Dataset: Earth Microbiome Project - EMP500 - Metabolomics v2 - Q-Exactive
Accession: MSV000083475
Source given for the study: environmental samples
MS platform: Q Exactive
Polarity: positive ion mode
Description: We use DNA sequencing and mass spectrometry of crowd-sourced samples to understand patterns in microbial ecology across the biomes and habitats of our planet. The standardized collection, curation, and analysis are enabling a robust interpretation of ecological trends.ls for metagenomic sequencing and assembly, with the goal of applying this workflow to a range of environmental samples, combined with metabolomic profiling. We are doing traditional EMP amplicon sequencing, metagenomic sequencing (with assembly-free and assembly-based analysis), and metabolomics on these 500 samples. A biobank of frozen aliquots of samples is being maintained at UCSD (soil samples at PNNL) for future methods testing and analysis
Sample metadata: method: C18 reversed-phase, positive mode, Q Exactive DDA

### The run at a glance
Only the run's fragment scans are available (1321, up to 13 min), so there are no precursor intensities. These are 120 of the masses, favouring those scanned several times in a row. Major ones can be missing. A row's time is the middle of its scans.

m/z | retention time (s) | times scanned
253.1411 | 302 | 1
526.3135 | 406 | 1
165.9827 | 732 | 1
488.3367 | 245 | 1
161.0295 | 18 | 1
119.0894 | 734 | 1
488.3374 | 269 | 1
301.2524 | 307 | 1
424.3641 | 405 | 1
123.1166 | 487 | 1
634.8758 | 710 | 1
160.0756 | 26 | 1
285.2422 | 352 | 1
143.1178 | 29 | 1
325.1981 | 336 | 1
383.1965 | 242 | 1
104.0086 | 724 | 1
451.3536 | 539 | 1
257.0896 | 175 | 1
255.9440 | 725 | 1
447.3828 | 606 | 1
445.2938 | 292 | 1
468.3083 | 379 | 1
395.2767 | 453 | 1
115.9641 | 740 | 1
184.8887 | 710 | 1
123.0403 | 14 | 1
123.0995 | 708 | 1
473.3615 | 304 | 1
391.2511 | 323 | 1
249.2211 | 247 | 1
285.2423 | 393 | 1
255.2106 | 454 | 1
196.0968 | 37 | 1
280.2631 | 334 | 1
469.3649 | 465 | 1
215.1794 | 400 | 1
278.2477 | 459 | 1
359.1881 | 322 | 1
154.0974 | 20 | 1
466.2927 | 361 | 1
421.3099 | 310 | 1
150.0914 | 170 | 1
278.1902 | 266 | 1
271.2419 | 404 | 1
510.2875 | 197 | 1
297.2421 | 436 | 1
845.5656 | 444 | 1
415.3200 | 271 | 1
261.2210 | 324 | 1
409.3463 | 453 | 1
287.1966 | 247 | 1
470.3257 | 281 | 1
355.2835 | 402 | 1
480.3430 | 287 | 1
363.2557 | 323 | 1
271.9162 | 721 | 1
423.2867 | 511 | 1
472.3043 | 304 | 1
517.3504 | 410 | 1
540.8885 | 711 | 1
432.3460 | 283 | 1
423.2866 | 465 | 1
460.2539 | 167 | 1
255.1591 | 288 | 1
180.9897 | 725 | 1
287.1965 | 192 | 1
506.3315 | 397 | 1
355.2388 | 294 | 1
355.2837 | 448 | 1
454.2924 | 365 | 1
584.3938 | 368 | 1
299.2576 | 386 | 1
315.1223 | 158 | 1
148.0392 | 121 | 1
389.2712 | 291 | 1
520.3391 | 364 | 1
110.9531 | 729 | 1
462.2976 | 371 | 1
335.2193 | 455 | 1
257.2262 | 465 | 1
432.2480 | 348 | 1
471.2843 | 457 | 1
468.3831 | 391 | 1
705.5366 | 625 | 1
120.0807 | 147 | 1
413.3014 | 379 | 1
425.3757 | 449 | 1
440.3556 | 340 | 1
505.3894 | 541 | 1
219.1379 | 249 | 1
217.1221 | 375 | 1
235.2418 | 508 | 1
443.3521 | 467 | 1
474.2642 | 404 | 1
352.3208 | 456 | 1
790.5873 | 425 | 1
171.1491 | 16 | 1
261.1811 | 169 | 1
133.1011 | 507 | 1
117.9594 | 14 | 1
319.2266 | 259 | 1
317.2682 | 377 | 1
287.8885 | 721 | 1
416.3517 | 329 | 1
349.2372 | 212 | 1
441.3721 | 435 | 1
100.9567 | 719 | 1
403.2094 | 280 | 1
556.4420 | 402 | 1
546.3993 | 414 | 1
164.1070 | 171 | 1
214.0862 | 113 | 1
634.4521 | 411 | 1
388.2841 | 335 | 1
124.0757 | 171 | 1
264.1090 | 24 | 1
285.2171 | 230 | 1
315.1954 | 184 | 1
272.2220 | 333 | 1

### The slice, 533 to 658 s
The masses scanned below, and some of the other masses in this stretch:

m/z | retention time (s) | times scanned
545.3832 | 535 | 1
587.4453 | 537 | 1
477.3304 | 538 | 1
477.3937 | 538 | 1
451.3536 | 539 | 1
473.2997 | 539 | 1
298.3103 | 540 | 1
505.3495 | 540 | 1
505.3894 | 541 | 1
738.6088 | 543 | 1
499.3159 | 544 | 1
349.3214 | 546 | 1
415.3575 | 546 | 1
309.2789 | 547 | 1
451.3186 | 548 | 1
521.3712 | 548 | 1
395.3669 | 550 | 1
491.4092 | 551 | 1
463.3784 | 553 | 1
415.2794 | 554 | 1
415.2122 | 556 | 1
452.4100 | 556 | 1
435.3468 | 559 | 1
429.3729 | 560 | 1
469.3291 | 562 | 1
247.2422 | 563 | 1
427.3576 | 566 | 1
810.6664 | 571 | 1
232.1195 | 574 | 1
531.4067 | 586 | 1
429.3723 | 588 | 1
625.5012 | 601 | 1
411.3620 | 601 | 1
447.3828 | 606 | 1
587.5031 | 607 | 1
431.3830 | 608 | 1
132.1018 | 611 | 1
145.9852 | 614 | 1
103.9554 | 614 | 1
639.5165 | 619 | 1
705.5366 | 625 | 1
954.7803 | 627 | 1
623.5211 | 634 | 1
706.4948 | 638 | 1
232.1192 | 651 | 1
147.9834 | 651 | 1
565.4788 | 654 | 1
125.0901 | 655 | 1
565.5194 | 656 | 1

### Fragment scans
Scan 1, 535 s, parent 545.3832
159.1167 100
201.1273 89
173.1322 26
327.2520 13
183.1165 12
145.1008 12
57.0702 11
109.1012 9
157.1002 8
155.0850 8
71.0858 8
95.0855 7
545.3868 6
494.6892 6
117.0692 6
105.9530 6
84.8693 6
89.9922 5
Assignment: Ion formula probably C33H53O6+. Confidence 0.70.
Annotated peaks: 545.3868 C33H53O6+ precursor | 327.2520 C19H35O4+ | 201.1273 C14H17O+ | 183.1165 C14H15+ | 173.1322 C13H17+ | 159.1167 C12H15+ | 157.1002 C12H13+ | 155.0850 C12H11+ | 145.1008 C11H13+ | 117.0692 C9H9+ | 109.1012 C8H13+ | 95.0855 C7H11+ | 71.0858 C5H11+ | 57.0702 C4H9+

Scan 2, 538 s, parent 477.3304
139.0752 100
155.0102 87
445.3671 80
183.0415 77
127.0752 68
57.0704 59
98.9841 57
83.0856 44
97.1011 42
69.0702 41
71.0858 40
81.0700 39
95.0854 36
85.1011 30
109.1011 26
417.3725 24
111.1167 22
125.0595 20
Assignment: Low-mass fragments fit 139.0752 C8H11O2+, 127.0752 C7H11O2+, 125.0595 C7H9O2+, 111.1167 C8H15+, 109.1011 C8H13+, 97.1011 C7H13+, 95.0854 C7H11+, 85.1011 C6H13+, 83.0856 C6H11+, 81.0700 C6H9+, 71.0858 C5H11+, 69.0702 C5H9+, 57.0704 C4H9+.

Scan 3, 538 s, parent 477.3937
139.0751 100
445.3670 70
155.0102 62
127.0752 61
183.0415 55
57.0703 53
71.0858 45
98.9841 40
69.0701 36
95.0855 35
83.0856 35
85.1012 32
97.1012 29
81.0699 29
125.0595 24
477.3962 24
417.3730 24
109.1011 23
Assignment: Composition C30H53O4+; not identified further. Confidence 0.98.
Annotated peaks: 477.3962 C30H53O4+ precursor | 445.3670 C29H49O3+ | 417.3730 C28H49O2+ | 139.0751 C8H11O2+ | 127.0752 C7H11O2+ | 125.0595 C7H9O2+ | 109.1011 C8H13+ | 97.1012 C7H13+ | 95.0855 C7H11+ | 85.1012 C6H13+ | 83.0856 C6H11+ | 81.0699 C6H9+ | 71.0858 C5H11+ | 69.0701 C5H9+ | 57.0703 C4H9+

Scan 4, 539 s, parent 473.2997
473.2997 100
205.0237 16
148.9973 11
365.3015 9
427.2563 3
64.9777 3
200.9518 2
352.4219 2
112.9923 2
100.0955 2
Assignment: Ion C23H47NaO6P+, likely [M+Na]+ of C23H47O6P; structure open. Confidence 0.96.
Annotated peaks: 473.2997 C23H47NaO6P+ precursor | 365.3015 C21H42NaO3+ | 205.0237 C5H11NaO5P+ | 148.9973 C2H7NaO4P+

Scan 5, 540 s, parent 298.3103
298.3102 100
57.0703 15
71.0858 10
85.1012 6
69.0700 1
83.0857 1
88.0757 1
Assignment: Composition C19H40NO+; not identified further. Confidence 1.00.
Annotated peaks: 298.3102 C19H40NO+ precursor | 85.1012 C6H13+ | 83.0857 C6H11+ | 71.0858 C5H11+ | 69.0700 C5H9+ | 57.0703 C4H9+

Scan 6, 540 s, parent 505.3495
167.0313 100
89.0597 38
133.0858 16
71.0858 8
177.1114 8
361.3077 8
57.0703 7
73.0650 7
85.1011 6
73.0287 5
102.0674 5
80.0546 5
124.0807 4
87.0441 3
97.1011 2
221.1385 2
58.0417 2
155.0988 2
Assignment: Ion formula probably C28H50NaO6+. This ion alone may not settle the call. Confidence 0.85.
Annotated peaks: 361.3077 C22H42NaO2+ | 167.0313 C6H8NaO4+ | 85.1011 C6H13+ | 73.0650 C4H9O+ | 73.0287 C3H5O2+ | 71.0858 C5H11+ | 57.0703 C4H9+

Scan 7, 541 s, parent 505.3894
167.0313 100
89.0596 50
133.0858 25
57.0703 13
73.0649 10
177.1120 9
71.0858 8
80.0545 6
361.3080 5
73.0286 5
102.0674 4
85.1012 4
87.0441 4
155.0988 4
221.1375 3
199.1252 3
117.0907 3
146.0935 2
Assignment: Low-mass fragments fit 133.0858 C6H13O3+, 89.0596 C4H9O2+, 73.0649 C4H9O+, 71.0858 C5H11+, 57.0703 C4H9+. Possible markers: 133.0858 (polyethylene glycol unit), 89.0596 (polyethylene glycol unit).

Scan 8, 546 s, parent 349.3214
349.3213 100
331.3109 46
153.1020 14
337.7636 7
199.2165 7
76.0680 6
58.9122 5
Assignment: Composition C22H41N2O+; not identified further. Confidence 0.90.
Annotated peaks: 349.3213 C22H41N2O+ precursor | 331.3109 C22H39N2+ | 199.2165 C12H27N2+ | 153.1020 C8H13N2O+

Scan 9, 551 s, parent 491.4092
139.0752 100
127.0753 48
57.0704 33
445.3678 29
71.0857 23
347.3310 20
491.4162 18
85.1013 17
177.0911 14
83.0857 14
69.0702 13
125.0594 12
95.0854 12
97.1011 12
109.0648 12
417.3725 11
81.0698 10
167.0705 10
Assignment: Composition C31H55O4+; not identified further. Confidence 0.96.
Annotated peaks: 445.3678 C29H49O3+ | 417.3725 C28H49O2+ | 347.3310 C24H43O+ | 177.0911 C11H13O2+ | 167.0705 C9H11O3+ | 139.0752 C8H11O2+ | 127.0753 C7H11O2+ | 125.0594 C7H9O2+ | 109.0648 C7H9O+ | 97.1011 C7H13+ | 95.0854 C7H11+ | 85.1013 C6H13+ | 83.0857 C6H11+ | 81.0698 C6H9+ | 71.0857 C5H11+ | 69.0702 C5H9+ | 57.0704 C4H9+

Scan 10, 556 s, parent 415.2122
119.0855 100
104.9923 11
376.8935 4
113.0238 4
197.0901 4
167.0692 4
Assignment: Ion formula probably C24H31O6+. This scan alone may not settle the call. Confidence 0.74.
Annotated peaks: 119.0855 C9H11+ | 113.0238 C5H5O3+
Possible structures (probability): Schizandrin, COc1cc2c(c(OC)c1OC)-c1c(cc(OC)c(OC)c1OC)CC(C)(O)C(C)C2 as [M+H-H2O]+: 0.22 | Dimethyldibenzylidene sorbitol, Cc1ccc(C2OC3COC(c4ccc(C)c(C)c4)OC3C(C(O)CO)O2)cc1C as [M+H]+: 0.06 | not listed: 0.72

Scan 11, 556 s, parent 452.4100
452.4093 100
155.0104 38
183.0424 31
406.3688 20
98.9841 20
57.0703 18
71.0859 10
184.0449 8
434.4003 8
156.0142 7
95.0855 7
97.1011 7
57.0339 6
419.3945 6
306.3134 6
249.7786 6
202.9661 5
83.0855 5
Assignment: Losses from the precursor: H2O to 434.4003, C2H6O to 406.3688. Low-mass fragments fit 97.1011 C7H13+, 95.0855 C7H11+, 83.0855 C6H11+, 71.0859 C5H11+, 57.0703 C4H9+, 57.0339 C3H5O+.

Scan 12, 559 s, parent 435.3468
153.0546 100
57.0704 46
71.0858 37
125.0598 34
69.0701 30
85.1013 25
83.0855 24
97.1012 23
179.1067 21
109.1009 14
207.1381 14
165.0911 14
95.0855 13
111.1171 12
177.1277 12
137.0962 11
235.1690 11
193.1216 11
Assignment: Composition C27H47O4+; not identified further. Confidence 0.98.
Annotated peaks: 235.1690 C15H23O2+ | 207.1381 C13H19O2+ | 193.1216 C12H17O2+ | 179.1067 C11H15O2+ | 177.1277 C12H17O+ | 165.0911 C10H13O2+ | 153.0546 C8H9O3+ | 137.0962 C9H13O+ | 125.0598 C7H9O2+ | 111.1171 C8H15+ | 109.1009 C8H13+ | 97.1012 C7H13+ | 95.0855 C7H11+ | 85.1013 C6H13+ | 83.0855 C6H11+ | 71.0858 C5H11+ | 69.0701 C5H9+ | 57.0704 C4H9+

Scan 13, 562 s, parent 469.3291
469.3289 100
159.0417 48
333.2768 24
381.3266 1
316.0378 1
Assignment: Ion formula probably C28H46NaO4+. Confidence 0.51.
Annotated peaks: 469.3289 C28H46NaO4+ precursor | 333.2768 C20H38NaO2+ | 159.0417 C8H8NaO2+

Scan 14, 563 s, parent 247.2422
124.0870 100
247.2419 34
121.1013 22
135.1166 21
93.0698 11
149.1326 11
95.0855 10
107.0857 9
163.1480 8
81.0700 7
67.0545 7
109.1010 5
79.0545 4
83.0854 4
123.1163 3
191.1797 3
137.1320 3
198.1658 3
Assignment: Composition C18H31+; not identified further.

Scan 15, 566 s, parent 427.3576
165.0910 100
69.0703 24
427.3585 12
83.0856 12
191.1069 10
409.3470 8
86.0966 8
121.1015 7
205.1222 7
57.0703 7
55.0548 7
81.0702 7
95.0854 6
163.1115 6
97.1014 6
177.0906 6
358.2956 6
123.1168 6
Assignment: Tentatively CC(C)=CCCC(C)=CCCC(C)CCCC1(C)CCc2c(C)c(O)c(C)c(C)c2O1 or a related isomer (C29H46O2, [M+H]+). Confidence 0.51. Class: Prenol lipids.
Annotated peaks: 427.3585 C29H47O2+ precursor | 409.3470 C29H45O+ | 205.1222 C13H17O2+ | 191.1069 C12H15O2+ | 177.0906 C11H13O2+ | 165.0910 C10H13O2+ | 163.1115 C11H15O+ | 123.1168 C9H15+ | 97.1014 C7H13+ | 95.0854 C7H11+ | 83.0856 C6H11+ | 81.0702 C6H9+ | 69.0703 C5H9+ | 57.0703 C4H9+ | 55.0548 C4H7+
Possible structures for C29H46O2 [M+H]+ (probability): CC(C)=CCCC(C)=CCCC(C)CCCC1(C)CCc2c(C)c(O)c(C)c(C)c2O1: 0.29 | not listed: 0.71

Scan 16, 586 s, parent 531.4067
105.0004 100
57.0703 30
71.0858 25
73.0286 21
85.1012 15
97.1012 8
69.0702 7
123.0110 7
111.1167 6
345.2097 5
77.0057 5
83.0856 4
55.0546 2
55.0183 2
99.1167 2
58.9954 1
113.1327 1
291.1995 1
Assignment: C30H58O5S, [M+H]+: CCCCCCCCCCCCOC(=O)CCSCCC(=O)OCCCCCCC(O)CCCCC or an isomer (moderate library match). Chain, branch and double-bond positions are not determined.
Annotated peaks: 345.2097 C18H33O4S+ | 291.1995 C15H31O3S+ | 123.0110 C3H7O3S+ | 113.1327 C8H17+ | 111.1167 C8H15+ | 105.0004 C3H5O2S+ | 99.1167 C7H15+ | 97.1012 C7H13+ | 85.1012 C6H13+ | 83.0856 C6H11+ | 77.0057 C2H5OS+ | 73.0286 C3H5O2+ | 71.0858 C5H11+

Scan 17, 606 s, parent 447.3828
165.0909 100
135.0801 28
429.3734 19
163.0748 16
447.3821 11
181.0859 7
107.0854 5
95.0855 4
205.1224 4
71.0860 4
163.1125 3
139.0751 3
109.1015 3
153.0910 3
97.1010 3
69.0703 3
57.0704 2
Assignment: Composition C29H51O3+; not identified further. Confidence 1.00. Class: Prenol lipids.
Annotated peaks: 447.3821 C29H51O3+ precursor | 429.3734 C29H49O2+ | 205.1224 C13H17O2+ | 181.0859 C10H13O3+ | 165.0909 C10H13O2+ | 163.0748 C10H11O2+ | 135.0801 C9H11O+ | 107.0854 C8H11+ | 95.0855 C7H11+

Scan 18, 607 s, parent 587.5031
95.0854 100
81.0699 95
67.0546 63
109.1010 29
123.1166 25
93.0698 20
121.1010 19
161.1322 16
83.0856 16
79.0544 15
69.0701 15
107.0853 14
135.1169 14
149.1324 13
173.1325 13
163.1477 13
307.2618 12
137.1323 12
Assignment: Composition C38H67O4+; not identified further. Confidence 0.97. Class: Glycerolipids.
Annotated peaks: 173.1325 C13H17+ | 163.1477 C12H19+ | 161.1322 C12H17+ | 149.1324 C11H17+ | 137.1323 C10H17+ | 135.1169 C10H15+ | 123.1166 C9H15+ | 109.1010 C8H13+ | 107.0853 C8H11+ | 95.0854 C7H11+ | 93.0698 C7H9+ | 83.0856 C6H11+ | 81.0699 C6H9+ | 79.0544 C6H7+ | 69.0701 C5H9+ | 67.0546 C5H7+

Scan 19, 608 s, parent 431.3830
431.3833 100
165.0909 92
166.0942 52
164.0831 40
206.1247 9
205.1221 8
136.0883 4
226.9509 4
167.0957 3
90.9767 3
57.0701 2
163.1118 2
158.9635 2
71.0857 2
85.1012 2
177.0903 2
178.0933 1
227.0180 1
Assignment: Low-mass fragments fit 165.0909 C10H13O2+. Tentative formulas, best first: C24H51N2O4+ 0.17.

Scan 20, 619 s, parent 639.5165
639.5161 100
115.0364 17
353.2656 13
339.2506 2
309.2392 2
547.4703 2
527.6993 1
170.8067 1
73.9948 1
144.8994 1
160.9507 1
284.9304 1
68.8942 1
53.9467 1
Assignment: Tentative formulas, best first: C36H72NaO7+ 0.22.

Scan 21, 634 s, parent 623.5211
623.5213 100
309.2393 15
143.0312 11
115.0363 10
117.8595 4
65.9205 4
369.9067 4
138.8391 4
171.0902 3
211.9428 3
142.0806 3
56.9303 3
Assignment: Ion formula probably C36H72NaO6+. Confidence 0.70.
Annotated peaks: 623.5213 C36H72NaO6+ precursor | 309.2393 C17H34NaO3+ | 143.0312 C4H8NaO4+ | 115.0363 C3H8NaO3+

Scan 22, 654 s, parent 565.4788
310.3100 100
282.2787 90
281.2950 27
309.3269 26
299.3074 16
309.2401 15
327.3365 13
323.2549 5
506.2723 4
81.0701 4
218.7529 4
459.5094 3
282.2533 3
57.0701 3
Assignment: Tentative formulas, best first: C30H65N2O7+ 0.13.

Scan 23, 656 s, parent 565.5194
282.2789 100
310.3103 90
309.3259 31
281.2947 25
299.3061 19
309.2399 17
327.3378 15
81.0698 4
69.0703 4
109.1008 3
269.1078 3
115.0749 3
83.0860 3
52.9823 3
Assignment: Ion formula probably C36H69O4+. The call may need more than this one scan. Some main peaks are unassigned, so the spectrum may be mixed.

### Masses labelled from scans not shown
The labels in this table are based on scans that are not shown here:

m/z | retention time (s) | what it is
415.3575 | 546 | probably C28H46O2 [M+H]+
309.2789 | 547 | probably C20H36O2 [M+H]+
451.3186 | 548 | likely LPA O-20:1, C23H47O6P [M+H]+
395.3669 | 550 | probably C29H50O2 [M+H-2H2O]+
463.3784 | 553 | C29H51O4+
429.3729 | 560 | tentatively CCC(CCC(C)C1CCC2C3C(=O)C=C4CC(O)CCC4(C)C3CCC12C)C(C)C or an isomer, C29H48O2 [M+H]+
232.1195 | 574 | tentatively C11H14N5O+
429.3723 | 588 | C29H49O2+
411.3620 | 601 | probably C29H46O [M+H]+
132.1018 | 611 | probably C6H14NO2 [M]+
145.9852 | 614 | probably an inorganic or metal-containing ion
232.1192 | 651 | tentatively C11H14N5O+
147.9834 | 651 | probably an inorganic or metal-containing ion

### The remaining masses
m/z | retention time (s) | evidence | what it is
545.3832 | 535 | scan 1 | tentatively C33H53O6+
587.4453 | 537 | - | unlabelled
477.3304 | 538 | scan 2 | unlabelled
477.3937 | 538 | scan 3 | C30H53O4+
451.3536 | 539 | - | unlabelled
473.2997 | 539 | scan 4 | probably C23H47O6P [M+Na]+
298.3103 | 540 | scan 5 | C19H40NO+
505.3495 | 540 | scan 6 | tentatively C28H50NaO6+
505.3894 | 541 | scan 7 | unlabelled
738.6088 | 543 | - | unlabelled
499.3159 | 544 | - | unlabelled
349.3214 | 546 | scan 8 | C22H41N2O+
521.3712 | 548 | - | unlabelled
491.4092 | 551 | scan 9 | C31H55O4+
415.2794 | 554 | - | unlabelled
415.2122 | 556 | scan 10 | tentatively C24H31O6+
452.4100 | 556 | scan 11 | unlabelled
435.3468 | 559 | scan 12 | C27H47O4+
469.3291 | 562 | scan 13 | tentatively C28H46NaO4+
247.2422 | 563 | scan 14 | probably C18H31+
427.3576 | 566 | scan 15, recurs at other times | tentatively CC(C)=CCCC(C)=CCCC(C)CCCC1(C)CCc2c(C)c(O)c(C)c(C)c2O1 or an isomer, C29H46O2 [M+H]+ (perhaps background, or a peak's tail)
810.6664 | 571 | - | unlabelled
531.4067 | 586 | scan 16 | tentatively CCCCCCCCCCCCOC(=O)CCSCCC(=O)OCCCCCCC(O)CCCCC or an isomer, C30H58O5S [M+H]+, usually a lab contaminant
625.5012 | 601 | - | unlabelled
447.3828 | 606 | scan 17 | C29H51O3+
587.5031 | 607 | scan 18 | C38H67O4+
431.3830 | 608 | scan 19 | unlabelled
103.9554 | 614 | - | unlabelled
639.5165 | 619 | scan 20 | unlabelled
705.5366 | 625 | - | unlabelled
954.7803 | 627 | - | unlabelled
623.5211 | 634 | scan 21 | tentatively C36H72NaO6+
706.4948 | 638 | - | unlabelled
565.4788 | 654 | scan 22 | unlabelled
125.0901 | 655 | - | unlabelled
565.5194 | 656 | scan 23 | tentatively C36H69O4+ (the spectrum may be mixed)